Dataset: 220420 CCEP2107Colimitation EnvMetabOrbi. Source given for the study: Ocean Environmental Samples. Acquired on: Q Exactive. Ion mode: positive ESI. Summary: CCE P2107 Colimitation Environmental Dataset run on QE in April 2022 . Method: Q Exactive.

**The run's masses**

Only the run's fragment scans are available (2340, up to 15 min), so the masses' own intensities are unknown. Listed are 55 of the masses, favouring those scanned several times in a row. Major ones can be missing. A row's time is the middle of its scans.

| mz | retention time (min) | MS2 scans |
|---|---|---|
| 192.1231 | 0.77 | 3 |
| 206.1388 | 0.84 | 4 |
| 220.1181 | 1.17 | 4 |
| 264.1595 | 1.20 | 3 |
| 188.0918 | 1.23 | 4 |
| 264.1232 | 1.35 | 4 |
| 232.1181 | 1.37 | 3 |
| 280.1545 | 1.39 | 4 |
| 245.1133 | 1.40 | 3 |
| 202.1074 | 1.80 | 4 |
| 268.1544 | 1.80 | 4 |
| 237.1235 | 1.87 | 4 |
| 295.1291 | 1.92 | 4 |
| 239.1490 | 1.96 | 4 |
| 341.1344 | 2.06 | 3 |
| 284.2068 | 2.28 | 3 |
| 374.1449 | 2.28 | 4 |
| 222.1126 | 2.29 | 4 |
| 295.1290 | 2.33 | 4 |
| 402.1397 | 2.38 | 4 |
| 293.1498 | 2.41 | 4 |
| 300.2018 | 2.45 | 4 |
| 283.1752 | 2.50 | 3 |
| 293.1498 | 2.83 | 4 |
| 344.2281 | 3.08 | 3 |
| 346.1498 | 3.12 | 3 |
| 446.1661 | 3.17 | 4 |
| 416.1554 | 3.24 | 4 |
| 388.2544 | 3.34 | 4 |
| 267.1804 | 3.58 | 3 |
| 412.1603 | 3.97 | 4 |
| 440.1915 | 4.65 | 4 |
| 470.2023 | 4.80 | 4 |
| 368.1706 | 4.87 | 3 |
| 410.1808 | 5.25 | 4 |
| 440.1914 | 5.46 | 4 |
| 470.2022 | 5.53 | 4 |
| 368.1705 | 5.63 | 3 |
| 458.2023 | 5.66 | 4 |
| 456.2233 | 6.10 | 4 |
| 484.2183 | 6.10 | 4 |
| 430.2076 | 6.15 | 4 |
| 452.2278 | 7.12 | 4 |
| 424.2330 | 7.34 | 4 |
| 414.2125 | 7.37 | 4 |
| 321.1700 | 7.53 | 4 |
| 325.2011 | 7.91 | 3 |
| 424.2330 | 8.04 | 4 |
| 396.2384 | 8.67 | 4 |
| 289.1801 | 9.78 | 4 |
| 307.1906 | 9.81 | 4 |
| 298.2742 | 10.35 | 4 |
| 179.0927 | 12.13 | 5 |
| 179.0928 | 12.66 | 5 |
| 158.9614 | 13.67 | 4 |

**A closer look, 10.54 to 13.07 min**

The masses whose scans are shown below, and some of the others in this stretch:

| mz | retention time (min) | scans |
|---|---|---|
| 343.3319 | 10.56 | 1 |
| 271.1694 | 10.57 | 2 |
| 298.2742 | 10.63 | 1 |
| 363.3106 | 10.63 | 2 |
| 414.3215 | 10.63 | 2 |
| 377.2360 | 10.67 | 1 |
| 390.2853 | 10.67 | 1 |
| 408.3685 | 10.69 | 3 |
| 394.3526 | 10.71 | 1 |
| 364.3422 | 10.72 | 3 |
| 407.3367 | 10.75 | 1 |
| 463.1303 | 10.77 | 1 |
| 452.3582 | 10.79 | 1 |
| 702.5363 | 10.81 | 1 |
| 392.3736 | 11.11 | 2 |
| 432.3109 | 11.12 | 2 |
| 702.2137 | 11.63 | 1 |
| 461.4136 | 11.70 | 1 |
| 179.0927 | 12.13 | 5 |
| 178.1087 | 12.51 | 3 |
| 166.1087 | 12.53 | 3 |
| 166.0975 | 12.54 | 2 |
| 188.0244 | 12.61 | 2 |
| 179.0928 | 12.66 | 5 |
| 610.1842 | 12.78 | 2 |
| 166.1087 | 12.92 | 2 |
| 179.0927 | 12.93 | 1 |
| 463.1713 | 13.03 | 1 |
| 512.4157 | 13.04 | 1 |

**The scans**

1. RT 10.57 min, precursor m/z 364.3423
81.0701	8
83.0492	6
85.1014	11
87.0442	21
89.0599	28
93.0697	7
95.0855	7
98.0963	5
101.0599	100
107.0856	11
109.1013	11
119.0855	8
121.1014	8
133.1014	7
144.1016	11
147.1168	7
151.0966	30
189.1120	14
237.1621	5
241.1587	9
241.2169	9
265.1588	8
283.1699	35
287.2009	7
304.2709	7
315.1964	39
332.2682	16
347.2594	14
Best ion formula, uncertain: C20H46NO4+. A better scan would help confirm this.
Candidates for C20H42O4 [M+NH4]+, with the chance of each: 0.28 2-[2-(2-tetradecoxyethoxy)ethoxy]ethanol, CCCCCCCCCCCCCCOCCOCCOCCO | 0.04 2-[2-(2-tetradecan-2-yloxyethoxy)ethoxy]ethanol, CCCCCCCCCCCCC(C)OCCOCCOCCO | 0.68 not listed

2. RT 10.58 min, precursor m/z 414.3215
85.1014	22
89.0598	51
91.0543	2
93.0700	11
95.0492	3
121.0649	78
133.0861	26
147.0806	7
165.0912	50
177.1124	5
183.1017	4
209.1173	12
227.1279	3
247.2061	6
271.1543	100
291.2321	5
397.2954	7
C23H44NO5+; most likely C23H40O5 as [M+NH4]+. No structure assigned.

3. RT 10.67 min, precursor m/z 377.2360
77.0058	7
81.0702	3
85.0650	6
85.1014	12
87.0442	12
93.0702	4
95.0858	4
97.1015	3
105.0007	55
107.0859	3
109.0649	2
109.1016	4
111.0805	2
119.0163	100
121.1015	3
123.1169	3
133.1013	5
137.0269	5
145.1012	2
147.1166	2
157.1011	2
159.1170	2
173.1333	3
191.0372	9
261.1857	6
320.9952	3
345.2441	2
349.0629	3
C19H37O5S+; most likely C19H36O5S as [M+H]+. No structure assigned. Likely class: Carboxylic acids and derivatives.

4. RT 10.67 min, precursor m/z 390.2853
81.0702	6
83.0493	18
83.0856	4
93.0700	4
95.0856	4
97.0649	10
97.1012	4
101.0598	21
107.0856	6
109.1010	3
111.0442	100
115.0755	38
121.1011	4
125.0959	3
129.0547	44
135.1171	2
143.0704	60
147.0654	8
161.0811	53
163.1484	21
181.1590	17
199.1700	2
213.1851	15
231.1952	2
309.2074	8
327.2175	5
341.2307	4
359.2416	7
Assigned product ions: 161.0811 C7H13O4+, 143.0704 C7H11O3+, 111.0442 C6H7O2+. C20H40NO6+; most likely C20H36O6 as [M+NH4]+. No structure assigned. Likely class: Fatty Acyls.

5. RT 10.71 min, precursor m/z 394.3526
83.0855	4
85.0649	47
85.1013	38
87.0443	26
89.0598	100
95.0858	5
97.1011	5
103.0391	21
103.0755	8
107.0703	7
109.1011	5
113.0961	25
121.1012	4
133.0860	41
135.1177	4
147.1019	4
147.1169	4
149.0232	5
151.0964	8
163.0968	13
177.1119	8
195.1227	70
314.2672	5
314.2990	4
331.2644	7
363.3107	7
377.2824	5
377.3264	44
C21H48NO5+; most likely C21H44O5 as [M+NH4]+. No structure assigned. Likely class: Organooxygen compounds.
Candidates for C21H44O5 [M+NH4]+, with the chance of each: 0.39 2-[2-[2-(2-tridecoxyethoxy)ethoxy]ethoxy]ethanol, CCCCCCCCCCCCCOCCOCCOCCOCCO | 0.11 2-[2-[2-[2-(11-methyldodecoxy)ethoxy]ethoxy]ethoxy]ethanol, CC(C)CCCCCCCCCCOCCOCCOCCOCCO | 0.03 CCCCCCCCCC(C)CCOCCOCCOCCOCCO (in silico) | 0.47 not listed

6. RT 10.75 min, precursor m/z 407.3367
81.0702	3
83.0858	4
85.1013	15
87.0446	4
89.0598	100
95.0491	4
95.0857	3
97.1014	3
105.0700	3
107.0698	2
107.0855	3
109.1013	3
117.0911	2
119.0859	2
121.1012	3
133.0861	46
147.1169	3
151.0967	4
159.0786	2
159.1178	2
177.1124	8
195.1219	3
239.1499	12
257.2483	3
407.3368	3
Peaks explained: 239.1499 C10H23O6+, 85.1013 C6H13+. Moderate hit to Laureth-5, C(CCCCC)CCCCCCOCCOCCOCCOCCOCCO; C22H46O6 as [M+H]+. The formula is firmer than the structure. Chain, branch and double-bond positions are not determined. Belongs to Organooxygen compounds.

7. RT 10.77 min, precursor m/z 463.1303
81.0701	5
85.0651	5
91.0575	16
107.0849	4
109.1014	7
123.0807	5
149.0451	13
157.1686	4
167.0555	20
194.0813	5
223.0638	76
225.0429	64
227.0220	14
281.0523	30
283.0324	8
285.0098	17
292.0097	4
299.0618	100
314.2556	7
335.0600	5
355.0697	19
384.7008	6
Level 2: C23H25F3N2O5S | [M+H-2H2O]+ | CC1CN(c2ccc(OC(F)(F)F)cc2)CC(C)N1S(=O)(=O)c1cccc2c1CC(C(=O)O)C2

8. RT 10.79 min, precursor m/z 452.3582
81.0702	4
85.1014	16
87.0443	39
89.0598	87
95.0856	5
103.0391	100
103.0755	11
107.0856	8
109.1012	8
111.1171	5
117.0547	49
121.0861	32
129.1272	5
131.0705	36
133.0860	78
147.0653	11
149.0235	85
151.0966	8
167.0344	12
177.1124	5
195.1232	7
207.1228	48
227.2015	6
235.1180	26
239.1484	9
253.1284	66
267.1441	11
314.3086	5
Fragment formulas: 253.1284 C10H21O7+, 117.0547 C5H9O3+, 103.0391 C4H7O3+, 89.0598 C4H9O2+. C23H50NO7+; most likely C23H46O7 as [M+NH4]+. No structure assigned. Likely class: Carboxylic acids and derivatives.

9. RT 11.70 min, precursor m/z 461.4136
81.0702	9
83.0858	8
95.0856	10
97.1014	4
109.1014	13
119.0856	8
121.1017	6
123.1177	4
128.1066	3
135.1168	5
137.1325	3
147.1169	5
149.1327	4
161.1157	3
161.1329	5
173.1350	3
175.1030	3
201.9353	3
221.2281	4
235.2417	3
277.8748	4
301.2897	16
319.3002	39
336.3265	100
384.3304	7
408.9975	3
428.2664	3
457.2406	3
Fragments with one fitting formula: 119.0856 C9H11+, 109.1014 C8H13+, 95.0856 C7H11+, 83.0858 C6H11+, 81.0702 C6H9+.

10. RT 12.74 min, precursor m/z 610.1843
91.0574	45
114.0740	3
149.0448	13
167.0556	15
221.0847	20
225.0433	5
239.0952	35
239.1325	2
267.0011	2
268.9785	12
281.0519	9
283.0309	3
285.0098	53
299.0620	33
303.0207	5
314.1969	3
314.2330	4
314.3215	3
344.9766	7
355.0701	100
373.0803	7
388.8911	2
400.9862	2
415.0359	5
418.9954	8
Reads as siloxane background ion.

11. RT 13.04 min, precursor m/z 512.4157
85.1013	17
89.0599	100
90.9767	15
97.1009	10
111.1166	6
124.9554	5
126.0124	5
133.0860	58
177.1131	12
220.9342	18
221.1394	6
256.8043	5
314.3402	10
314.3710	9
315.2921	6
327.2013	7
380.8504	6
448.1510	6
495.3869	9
C26H58NO8+; most likely C26H54O8 as [M+NH4]+. No structure assigned. Likely class: Organooxygen compounds.

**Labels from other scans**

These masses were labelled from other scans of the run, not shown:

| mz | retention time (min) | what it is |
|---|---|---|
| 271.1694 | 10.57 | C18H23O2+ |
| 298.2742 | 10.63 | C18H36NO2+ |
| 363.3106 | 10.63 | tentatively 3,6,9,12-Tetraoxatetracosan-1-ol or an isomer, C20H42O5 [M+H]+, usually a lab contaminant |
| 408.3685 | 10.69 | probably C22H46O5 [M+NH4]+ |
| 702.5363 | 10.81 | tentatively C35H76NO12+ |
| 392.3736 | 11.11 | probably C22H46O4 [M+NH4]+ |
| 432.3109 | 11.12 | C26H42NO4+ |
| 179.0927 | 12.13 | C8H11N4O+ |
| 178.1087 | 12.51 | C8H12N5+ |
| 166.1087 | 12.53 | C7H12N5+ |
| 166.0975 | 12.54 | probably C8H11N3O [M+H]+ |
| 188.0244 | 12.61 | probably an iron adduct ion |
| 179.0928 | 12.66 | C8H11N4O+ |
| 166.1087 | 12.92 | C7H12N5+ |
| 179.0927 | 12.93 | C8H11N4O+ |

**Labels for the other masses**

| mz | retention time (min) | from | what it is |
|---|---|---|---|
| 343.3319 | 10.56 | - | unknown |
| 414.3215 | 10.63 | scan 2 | probably C23H40O5 [M+NH4]+, in a PEG-type series, so probably a contaminant |
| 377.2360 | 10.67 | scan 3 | probably C19H36O5S [M+H]+ |
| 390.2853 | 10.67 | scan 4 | probably C20H36O6 [M+NH4]+ |
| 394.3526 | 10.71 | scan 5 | probably C21H44O5 [M+NH4]+ |
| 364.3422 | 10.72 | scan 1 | tentatively C20H46NO4+ |
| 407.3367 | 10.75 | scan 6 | tentatively Laureth-5 or an isomer, C22H46O6 [M+H]+, usually a lab contaminant |
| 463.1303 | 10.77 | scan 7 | putatively CC1CN(c2ccc(OC(F)(F)F)cc2)CC(C)N1S(=O)(=O)c1cccc2c1CC(C(=O)O)C2, C23H25F3N2O5S [M+H-2H2O]+ |
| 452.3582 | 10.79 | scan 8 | probably C23H46O7 [M+NH4]+ |
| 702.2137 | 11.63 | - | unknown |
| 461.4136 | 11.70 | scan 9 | unknown |
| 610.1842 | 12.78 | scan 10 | probably a siloxane background ion |
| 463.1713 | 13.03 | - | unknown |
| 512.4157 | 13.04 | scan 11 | probably C26H54O8 [M+NH4]+ |